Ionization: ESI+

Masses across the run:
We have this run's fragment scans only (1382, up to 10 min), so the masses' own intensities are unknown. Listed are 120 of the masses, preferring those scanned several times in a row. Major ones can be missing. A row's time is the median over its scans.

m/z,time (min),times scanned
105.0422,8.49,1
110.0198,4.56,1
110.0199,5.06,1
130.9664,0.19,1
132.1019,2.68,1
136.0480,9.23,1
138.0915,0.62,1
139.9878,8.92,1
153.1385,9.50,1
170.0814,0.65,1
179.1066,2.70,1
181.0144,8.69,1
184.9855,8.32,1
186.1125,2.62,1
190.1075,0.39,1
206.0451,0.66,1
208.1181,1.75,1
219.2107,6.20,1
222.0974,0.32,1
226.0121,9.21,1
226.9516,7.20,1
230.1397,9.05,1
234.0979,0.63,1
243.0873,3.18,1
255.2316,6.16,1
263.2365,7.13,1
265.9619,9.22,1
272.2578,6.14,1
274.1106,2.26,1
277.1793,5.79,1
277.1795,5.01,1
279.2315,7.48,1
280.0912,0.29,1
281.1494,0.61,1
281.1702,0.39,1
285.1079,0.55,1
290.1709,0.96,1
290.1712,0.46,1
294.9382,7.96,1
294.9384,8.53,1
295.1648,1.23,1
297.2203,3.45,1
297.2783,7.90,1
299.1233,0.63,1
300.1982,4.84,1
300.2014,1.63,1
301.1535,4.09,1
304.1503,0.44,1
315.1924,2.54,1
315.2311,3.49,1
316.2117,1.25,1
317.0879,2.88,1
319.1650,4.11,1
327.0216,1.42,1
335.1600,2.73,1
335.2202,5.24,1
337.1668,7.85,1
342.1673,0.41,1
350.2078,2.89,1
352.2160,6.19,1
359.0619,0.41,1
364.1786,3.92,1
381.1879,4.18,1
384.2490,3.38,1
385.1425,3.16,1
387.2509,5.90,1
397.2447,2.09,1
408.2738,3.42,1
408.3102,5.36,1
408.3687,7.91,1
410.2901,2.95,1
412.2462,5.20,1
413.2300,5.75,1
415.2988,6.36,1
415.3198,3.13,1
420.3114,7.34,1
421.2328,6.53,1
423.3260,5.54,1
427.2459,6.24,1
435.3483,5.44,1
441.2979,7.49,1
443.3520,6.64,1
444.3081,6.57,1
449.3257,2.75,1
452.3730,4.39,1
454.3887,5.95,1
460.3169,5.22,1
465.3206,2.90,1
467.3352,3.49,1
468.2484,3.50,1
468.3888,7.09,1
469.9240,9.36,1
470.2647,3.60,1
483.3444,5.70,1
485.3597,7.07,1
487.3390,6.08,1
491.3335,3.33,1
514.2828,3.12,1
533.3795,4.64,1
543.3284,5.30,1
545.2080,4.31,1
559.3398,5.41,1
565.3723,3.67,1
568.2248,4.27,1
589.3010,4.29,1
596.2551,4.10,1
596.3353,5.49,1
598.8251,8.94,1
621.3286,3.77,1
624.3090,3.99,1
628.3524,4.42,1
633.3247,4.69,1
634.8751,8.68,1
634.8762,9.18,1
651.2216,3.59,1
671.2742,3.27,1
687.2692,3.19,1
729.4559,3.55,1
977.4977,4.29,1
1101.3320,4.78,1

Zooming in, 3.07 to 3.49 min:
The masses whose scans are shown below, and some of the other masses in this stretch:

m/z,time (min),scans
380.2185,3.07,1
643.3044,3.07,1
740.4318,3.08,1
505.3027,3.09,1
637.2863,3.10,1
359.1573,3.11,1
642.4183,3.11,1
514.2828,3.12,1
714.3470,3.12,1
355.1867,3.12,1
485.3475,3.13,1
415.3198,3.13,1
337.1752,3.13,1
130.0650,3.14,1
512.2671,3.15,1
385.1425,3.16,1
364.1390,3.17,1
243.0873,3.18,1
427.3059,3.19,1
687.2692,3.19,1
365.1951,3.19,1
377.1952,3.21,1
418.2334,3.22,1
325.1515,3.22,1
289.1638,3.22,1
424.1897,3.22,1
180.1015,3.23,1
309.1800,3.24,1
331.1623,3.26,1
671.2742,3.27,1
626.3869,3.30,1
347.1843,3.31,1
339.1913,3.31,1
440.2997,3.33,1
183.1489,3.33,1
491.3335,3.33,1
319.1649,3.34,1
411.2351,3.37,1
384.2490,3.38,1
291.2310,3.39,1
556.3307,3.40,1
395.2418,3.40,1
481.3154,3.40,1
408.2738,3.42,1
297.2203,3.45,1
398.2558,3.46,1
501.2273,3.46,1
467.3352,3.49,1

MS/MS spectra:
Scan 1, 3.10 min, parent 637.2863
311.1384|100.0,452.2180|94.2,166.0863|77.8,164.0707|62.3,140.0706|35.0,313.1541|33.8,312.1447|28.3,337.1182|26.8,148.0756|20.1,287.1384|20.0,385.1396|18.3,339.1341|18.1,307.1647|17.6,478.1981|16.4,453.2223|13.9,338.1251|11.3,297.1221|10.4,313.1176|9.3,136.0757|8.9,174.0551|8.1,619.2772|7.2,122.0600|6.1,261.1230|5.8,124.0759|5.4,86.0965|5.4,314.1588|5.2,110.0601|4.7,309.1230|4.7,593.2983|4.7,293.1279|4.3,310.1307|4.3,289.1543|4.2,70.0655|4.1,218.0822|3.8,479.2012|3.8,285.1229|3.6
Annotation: Ion formula probably C33H41N4O9+.
Annotated peaks:
619.2772: C33H39N4O8+ loss of H2O
593.2983: C32H41N4O7+ loss of CO2
478.1981: C26H28N3O6+
452.2180: C25H30N3O5+
385.1396: C20H21N2O6+
339.1341: C19H19N2O4+
338.1251: C16H20NO7+
337.1182: C19H17N2O4+
313.1541: C18H21N2O3+
313.1176: C17H17N2O4+
311.1384: C18H19N2O3+
309.1230: C18H17N2O3+
307.1647: C16H23N2O4+
297.1221: C17H17N2O3+
293.1279: C18H17N2O2+
289.1543: C16H21N2O3+
287.1384: C16H19N2O3+
261.1230: C14H17N2O3+
174.0551: C10H8NO2+
166.0863: C9H12NO2+
164.0707: C9H10NO2+
148.0756: C9H10NO+
140.0706: C7H10NO2+
136.0757: C8H10NO+
124.0759: C7H10NO+
122.0600: C7H8NO+
110.0601: C6H8NO+
86.0965: C5H12N+
70.0655: C4H8N+

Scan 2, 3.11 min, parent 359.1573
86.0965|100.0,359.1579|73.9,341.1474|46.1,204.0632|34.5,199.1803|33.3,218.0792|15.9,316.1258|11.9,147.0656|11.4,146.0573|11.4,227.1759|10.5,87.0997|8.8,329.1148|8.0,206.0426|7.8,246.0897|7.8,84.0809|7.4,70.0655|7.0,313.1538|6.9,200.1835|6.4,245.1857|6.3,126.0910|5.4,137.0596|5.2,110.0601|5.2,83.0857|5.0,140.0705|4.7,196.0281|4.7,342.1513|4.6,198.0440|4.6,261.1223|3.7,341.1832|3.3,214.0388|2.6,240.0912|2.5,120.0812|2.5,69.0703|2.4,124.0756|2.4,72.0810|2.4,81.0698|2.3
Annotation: Ion formula probably C17H24N2NaO5+. This scan alone may not settle the call.
Annotated peaks:
359.1579: precursor
341.1474: C17H22N2NaO4+ loss of H2O
313.1538: C16H22N2NaO3+ loss of CH2O2
218.0792: C10H13NNaO3+
206.0426: C8H9NNaO4+
204.0632: C9H11NNaO3+
147.0656: C6H11O4+
146.0573: C7H9NNaO+
140.0705: C7H10NO2+
137.0596: C8H9O2+
126.0910: C7H12NO+
110.0601: C6H8NO+
86.0965: C5H12N+
84.0809: C5H10N+
83.0857: C6H11+
70.0655: C4H8N+

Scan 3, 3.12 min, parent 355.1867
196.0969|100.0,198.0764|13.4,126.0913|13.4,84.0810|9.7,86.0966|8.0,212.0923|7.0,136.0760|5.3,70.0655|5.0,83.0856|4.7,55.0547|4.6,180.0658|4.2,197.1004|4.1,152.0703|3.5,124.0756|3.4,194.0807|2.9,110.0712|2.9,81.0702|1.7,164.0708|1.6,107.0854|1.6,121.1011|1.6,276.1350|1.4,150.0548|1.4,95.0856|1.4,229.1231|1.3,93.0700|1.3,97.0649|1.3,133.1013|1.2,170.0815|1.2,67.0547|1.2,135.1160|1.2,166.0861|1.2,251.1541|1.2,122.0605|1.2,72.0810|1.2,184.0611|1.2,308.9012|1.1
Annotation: Ion formula probably C20H28NaO4+. Another ion of the same compound would help confirm this. Some main peaks are unassigned, so the spectrum may be mixed.

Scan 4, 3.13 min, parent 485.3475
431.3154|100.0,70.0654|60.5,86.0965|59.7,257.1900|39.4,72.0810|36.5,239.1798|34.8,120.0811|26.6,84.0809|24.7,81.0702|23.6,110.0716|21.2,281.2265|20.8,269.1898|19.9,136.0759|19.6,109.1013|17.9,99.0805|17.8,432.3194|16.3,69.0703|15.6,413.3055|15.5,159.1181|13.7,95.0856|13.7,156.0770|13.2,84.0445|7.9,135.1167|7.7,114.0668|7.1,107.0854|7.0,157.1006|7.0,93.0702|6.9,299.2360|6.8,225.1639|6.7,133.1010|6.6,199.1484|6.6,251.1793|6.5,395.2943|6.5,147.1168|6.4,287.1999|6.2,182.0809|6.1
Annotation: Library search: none. No formula scored well. Neutral losses: 3 H2O to 431.3154. Small ions: 157.1006 C12H13+, 147.1168 C11H15+, 136.0759 C8H10NO+, 135.1167 C10H15+, 133.1010 C10H13+, 120.0811 C8H10N+, 109.1013 C8H13+, 107.0854 C8H11+, 95.0856 C7H11+, 93.0702 C7H9+, 86.0965 C5H12N+, 84.0809 C5H10N+, 84.0445 C4H6NO+, 81.0702 C6H9+, 72.0810 C4H10N+, 70.0654 C4H8N+, 69.0703 C5H9+.

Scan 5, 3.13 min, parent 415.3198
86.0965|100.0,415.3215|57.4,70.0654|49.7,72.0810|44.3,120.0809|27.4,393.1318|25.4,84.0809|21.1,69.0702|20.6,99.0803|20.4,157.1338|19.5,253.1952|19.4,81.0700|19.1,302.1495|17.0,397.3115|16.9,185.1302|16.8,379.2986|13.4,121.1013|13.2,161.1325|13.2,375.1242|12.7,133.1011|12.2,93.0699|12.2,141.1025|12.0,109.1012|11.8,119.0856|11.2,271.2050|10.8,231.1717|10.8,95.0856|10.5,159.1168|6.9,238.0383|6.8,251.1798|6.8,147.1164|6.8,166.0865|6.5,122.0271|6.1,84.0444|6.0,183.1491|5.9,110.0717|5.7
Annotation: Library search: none. No formula scored well. Neutral losses: 2 H2O to 379.2986. Small ions: 161.1325 C12H17+, 159.1168 C12H15+, 157.1338 C8H17N2O+, 147.1164 C11H15+, 141.1025 C7H13N2O+, 133.1011 C10H13+, 121.1013 C9H13+, 120.0809 C8H10N+, 119.0856 C9H11+, 109.1012 C8H13+, 95.0856 C7H11+, 93.0699 C7H9+, 86.0965 C5H12N+, 84.0809 C5H10N+, 84.0444 C4H6NO+, 81.0700 C6H9+, 72.0810 C4H10N+, 70.0654 C4H8N+, 69.0702 C5H9+.

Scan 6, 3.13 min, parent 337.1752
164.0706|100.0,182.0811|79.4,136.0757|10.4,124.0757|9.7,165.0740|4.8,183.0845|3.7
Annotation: Ion formula probably C20H26NaO3+. Another ion of the same compound would help confirm this. Some main peaks are unassigned, so the spectrum may be mixed.

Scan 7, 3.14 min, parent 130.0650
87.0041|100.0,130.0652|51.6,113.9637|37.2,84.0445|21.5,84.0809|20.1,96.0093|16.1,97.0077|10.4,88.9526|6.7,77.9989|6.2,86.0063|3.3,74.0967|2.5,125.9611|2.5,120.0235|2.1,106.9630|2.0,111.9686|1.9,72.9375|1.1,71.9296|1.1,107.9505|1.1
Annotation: Ion formula probably C9H8N+. Another ion of the same compound would help confirm this. Some main peaks are unassigned, so the spectrum may be mixed.

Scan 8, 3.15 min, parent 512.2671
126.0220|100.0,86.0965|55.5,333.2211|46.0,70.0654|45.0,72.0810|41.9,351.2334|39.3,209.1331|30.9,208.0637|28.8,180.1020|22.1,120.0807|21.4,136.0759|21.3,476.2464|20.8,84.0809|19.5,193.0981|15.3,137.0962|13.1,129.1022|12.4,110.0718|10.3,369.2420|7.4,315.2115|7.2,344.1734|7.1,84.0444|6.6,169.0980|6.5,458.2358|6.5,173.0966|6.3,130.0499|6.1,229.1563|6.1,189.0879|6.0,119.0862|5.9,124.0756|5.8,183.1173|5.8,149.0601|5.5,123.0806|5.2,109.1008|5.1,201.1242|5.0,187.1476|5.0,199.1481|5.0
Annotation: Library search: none. No formula scored well. Neutral losses: 2 H2O to 476.2464. Small ions: 137.0962 C9H13O+, 136.0759 C8H10NO+, 130.0499 C5H8NO3+, 123.0806 C8H11O+, 120.0807 C8H10N+, 119.0862 C9H11+, 109.1008 C8H13+, 86.0965 C5H12N+, 84.0809 C5H10N+, 84.0444 C4H6NO+, 72.0810 C4H10N+, 70.0654 C4H8N+.

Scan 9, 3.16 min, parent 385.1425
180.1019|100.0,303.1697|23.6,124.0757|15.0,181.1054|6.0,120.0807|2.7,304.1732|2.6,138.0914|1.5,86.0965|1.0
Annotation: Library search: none. Formula candidates: C17H25N2O6S+, score 0.58. Top candidate: [M+H]+ of C17H24N2O6S. Under C17H25N2O6S+: peaks explained: 303.1697 C17H23N2O3+, 180.1019 C10H14NO2+, 124.0757 C7H10NO+.

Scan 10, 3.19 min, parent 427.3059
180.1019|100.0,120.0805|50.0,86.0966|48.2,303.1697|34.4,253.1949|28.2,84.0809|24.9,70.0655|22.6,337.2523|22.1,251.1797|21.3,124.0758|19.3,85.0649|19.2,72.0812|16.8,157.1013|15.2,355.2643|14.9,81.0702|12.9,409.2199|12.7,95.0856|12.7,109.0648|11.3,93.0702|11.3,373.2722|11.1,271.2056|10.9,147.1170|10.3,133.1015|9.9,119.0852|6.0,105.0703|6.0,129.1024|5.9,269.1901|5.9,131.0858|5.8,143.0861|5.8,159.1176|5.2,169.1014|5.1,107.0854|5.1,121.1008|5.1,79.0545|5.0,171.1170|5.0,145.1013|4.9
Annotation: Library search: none. Formula candidates: C25H39N4O2+, score 0.09. Small ions: 169.1014 C13H13+, 159.1176 C12H15+, 157.1013 C12H13+, 147.1170 C11H15+, 143.0861 C11H11+, 133.1015 C10H13+, 131.0858 C10H11+, 129.1024 C6H13N2O+, 124.0758 C7H10NO+, 121.1008 C9H13+, 120.0805 C8H10N+, 119.0852 C9H11+, 109.0648 C7H9O+, 107.0854 C8H11+, 105.0703 C8H9+, 95.0856 C7H11+, 93.0702 C7H9+, 86.0966 C5H12N+, 85.0649 C5H9O+, 84.0809 C5H10N+, 81.0702 C6H9+, 79.0545 C6H7+, 72.0812 C4H10N+, 70.0655 C4H8N+.

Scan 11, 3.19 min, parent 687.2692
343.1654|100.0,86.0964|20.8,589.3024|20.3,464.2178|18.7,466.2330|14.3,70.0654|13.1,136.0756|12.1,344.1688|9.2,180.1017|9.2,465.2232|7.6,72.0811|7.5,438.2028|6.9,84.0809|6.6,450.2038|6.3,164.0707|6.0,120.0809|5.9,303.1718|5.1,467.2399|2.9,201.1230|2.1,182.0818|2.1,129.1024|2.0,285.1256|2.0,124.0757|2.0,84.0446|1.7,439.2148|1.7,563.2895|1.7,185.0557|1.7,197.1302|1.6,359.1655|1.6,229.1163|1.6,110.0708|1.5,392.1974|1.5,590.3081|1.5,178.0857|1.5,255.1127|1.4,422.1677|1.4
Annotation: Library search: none. No formula scored well. Small ions: 120.0809 C8H10N+, 86.0964 C5H12N+, 84.0809 C5H10N+, 72.0811 C4H10N+, 70.0654 C4H8N+.

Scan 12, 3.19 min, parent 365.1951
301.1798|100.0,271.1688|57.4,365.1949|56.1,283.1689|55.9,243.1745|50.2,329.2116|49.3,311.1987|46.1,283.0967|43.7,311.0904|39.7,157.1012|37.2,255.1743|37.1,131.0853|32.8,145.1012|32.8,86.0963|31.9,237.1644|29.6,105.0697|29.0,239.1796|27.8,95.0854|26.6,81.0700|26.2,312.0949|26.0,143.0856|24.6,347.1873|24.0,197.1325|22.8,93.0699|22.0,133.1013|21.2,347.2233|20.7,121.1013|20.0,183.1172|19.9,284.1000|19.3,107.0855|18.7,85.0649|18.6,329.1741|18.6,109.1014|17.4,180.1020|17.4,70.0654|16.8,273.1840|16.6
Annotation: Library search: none. No formula scored well. Neutral losses: 2 H2O to 329.1741, CH2O2 + H2O to 301.1798. Small ions: 157.1012 C12H13+, 145.1012 C11H13+, 143.0856 C11H11+, 133.1013 C10H13+, 131.0853 C10H11+, 121.1013 C9H13+, 109.1014 C8H13+, 107.0855 C8H11+, 105.0697 C8H9+, 95.0854 C7H11+, 93.0699 C7H9+, 86.0963 C5H12N+, 85.0649 C5H9O+, 81.0700 C6H9+, 70.0654 C4H8N+.

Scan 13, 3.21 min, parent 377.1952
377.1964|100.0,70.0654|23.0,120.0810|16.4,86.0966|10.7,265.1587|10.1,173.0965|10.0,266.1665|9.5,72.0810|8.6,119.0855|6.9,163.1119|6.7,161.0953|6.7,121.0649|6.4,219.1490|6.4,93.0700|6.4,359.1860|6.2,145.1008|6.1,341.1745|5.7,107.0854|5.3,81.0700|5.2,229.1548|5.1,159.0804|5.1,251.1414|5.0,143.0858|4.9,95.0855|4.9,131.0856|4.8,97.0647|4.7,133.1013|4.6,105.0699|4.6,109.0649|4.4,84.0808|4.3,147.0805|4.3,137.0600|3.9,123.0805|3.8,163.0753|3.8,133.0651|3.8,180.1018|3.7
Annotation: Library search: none. No formula scored well. Neutral losses: H2O to 359.1860, 2 H2O to 341.1745. Small ions: 163.1119 C11H15O+, 145.1008 C11H13+, 143.0858 C11H11+, 133.1013 C10H13+, 131.0856 C10H11+, 121.0649 C8H9O+, 120.0810 C8H10N+, 119.0855 C9H11+, 109.0649 C7H9O+, 107.0854 C8H11+, 105.0699 C8H9+, 95.0855 C7H11+, 93.0700 C7H9+, 86.0966 C5H12N+, 84.0808 C5H10N+, 81.0700 C6H9+, 72.0810 C4H10N+, 70.0654 C4H8N+.

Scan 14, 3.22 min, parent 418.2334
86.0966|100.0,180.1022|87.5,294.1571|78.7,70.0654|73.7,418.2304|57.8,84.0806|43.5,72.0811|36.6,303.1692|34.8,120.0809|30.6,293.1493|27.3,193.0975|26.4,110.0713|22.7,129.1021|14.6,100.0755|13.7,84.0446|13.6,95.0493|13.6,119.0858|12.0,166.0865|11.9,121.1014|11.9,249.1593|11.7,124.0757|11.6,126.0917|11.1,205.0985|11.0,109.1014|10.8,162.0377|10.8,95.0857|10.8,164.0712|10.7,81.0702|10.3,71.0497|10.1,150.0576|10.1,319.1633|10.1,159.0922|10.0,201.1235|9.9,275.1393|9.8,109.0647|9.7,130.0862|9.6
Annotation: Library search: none. Formula candidates: C22H32N3O5+, score 0.40. Small ions: 159.0922 C10H11N2+, 126.0917 C7H12NO+, 121.1014 C9H13+, 120.0809 C8H10N+, 119.0858 C9H11+, 110.0713 C5H8N3+, 109.1014 C8H13+, 95.0857 C7H11+, 95.0493 C6H7O+, 86.0966 C5H12N+, 84.0806 C5H10N+, 84.0446 C4H6NO+, 81.0702 C6H9+, 72.0811 C4H10N+, 71.0497 C4H7O+, 70.0654 C4H8N+.

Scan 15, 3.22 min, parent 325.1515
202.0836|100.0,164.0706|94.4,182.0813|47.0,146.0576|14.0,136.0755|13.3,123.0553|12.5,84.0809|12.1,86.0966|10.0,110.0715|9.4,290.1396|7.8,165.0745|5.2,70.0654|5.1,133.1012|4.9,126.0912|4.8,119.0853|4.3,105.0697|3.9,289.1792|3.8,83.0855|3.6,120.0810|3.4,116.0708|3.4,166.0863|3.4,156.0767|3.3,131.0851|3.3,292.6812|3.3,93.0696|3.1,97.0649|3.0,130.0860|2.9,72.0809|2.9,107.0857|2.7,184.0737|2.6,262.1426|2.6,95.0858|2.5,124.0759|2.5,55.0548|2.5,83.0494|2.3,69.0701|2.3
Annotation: The ion is C17H22N2NaO3+. Another ion of the same compound would help confirm this.
Annotated peaks:
202.0836: C10H13NNaO2+
182.0813: C9H12NO3+
164.0706: C9H10NO2+
146.0576: C7H9NNaO+
136.0755: C8H10NO+
133.1012: C10H13+
126.0912: C7H12NO+
123.0553: C6H7N2O+
119.0853: C9H11+
86.0966: C5H12N+
84.0809: C5H10N+
70.0654: C4H8N+

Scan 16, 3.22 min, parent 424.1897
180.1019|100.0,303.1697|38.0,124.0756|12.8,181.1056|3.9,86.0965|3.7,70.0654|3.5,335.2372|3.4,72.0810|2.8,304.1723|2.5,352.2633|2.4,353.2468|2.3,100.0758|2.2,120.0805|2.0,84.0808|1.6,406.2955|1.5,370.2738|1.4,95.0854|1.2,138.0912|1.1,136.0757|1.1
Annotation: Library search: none. Formula candidates: C20H30N3O5S+, score 0.27.

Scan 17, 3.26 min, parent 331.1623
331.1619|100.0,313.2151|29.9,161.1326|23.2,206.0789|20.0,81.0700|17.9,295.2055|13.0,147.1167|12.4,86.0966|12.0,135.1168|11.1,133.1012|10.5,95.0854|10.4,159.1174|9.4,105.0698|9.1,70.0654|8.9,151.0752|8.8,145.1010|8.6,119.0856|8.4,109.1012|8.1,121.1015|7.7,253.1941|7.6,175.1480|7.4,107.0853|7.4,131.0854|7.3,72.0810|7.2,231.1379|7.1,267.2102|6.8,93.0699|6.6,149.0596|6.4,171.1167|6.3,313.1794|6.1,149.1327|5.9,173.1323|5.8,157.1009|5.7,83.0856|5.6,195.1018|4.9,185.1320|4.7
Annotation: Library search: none. No formula scored well. Small ions: 173.1323 C13H17+, 171.1167 C13H15+, 161.1326 C12H17+, 159.1174 C12H15+, 157.1009 C12H13+, 149.1327 C11H17+, 147.1167 C11H15+, 145.1010 C11H13+, 135.1168 C10H15+, 133.1012 C10H13+, 131.0854 C10H11+, 121.1015 C9H13+, 119.0856 C9H11+, 109.1012 C8H13+, 107.0853 C8H11+, 105.0698 C8H9+, 95.0854 C7H11+, 93.0699 C7H9+, 86.0966 C5H12N+, 83.0856 C6H11+, 81.0700 C6H9+, 72.0810 C4H10N+, 70.0654 C4H8N+.

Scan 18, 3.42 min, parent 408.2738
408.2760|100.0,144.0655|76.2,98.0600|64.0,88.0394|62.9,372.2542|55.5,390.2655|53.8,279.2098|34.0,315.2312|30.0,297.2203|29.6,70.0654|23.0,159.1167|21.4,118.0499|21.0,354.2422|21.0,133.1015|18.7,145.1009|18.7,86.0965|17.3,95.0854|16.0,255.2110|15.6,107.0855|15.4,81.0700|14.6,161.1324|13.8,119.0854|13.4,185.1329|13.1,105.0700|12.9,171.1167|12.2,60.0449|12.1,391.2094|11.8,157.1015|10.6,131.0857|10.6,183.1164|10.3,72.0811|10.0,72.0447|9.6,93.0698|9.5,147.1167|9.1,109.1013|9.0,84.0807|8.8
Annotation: The ion is C23H38NO5+.
Annotated peaks:
408.2760: precursor
390.2655: C23H36NO4+ loss of H2O
372.2542: C23H34NO3+ loss of 2 H2O
354.2422: C23H32NO2+ loss of 3 H2O
315.2312: C21H31O2+ loss of C2H7NO3
297.2203: C21H29O+
279.2098: C21H27+
255.2110: C19H27+
185.1329: C14H17+
183.1164: C14H15+
171.1167: C13H15+
161.1324: C12H17+
159.1167: C12H15+
157.1015: C12H13+
147.1167: C11H15+
145.1009: C11H13+
144.0655: C6H10NO3+
133.1015: C10H13+
131.0857: C10H11+
119.0854: C9H11+
118.0499: C4H8NO3+
109.1013: C8H13+
107.0855: C8H11+
105.0700: C8H9+
98.0600: C5H8NO+
95.0854: C7H11+
93.0698: C7H9+
88.0394: C3H6NO2+
86.0965: C5H12N+
84.0807: C5H10N+
81.0700: C6H9+
72.0811: C4H10N+
72.0447: C3H6NO+
70.0654: C4H8N+
60.0449: C2H6NO+

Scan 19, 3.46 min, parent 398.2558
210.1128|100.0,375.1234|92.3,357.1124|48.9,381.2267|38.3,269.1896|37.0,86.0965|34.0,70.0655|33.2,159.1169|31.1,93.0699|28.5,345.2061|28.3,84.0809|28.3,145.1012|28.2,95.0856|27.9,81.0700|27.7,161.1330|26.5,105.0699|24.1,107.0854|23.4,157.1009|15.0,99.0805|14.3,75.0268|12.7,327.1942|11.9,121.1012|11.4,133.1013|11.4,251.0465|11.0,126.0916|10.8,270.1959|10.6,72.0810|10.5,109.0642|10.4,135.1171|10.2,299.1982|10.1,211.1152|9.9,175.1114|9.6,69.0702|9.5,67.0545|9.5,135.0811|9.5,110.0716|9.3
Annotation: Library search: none. No formula scored well. Small ions: 161.1330 C12H17+, 159.1169 C12H15+, 157.1009 C12H13+, 145.1012 C11H13+, 135.1171 C10H15+, 135.0811 C9H11O+, 133.1013 C10H13+, 126.0916 C7H12NO+, 121.1012 C9H13+, 107.0854 C8H11+, 105.0699 C8H9+, 99.0805 C6H11O+, 95.0856 C7H11+, 93.0699 C7H9+, 86.0965 C5H12N+, 84.0809 C5H10N+, 81.0700 C6H9+, 72.0810 C4H10N+, 70.0655 C4H8N+, 69.0702 C5H9+, 67.0545 C5H7+.

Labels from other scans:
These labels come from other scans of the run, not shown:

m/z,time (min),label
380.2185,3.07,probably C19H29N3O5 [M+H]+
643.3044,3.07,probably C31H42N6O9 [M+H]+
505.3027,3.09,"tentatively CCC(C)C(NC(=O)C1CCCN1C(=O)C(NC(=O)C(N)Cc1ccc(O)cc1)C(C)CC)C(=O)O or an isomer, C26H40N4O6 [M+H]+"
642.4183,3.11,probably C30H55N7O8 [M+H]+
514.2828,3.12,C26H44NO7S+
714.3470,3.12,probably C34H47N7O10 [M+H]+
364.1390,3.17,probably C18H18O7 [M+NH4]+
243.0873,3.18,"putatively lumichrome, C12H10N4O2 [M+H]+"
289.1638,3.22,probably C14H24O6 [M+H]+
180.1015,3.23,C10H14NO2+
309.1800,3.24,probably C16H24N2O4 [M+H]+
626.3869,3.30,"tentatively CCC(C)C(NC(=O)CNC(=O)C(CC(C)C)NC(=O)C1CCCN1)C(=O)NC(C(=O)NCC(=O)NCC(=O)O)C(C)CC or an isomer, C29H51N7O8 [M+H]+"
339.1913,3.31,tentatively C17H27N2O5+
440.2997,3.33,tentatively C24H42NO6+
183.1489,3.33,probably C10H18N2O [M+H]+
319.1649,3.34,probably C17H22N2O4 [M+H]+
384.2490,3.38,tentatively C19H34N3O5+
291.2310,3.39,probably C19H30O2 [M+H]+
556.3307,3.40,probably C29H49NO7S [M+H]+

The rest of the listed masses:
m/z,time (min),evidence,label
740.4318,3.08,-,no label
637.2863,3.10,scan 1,tentatively C33H41N4O9+
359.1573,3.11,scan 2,tentatively C17H24N2NaO5+
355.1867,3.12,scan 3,tentatively C20H28NaO4+ (the spectrum may be mixed)
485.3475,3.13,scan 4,no label
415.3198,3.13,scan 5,no label
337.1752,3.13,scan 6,tentatively C20H26NaO3+ (the spectrum may be mixed)
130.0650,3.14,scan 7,tentatively C9H8N+ (the spectrum may be mixed)
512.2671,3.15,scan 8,no label
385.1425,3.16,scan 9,no label
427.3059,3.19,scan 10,no label
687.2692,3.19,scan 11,no label
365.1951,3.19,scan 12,no label
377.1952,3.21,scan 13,no label
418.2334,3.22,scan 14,no label
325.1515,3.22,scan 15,probably C17H22N2NaO3+
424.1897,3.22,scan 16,no label
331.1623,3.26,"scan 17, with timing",probably [M+Na]+ of the molecule that gives 309.1800 (C16H24N2O4)
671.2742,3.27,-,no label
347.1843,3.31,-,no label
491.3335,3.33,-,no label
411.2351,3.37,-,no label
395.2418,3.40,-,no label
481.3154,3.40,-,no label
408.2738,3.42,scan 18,C23H38NO5+
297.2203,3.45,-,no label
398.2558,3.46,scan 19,no label
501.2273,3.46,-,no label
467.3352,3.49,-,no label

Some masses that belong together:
- At 3.24 min, 2 masses probably come from one molecule, C16H24N2O4: 309.1800 [M+H]+ and 331.1623 [M+Na]+.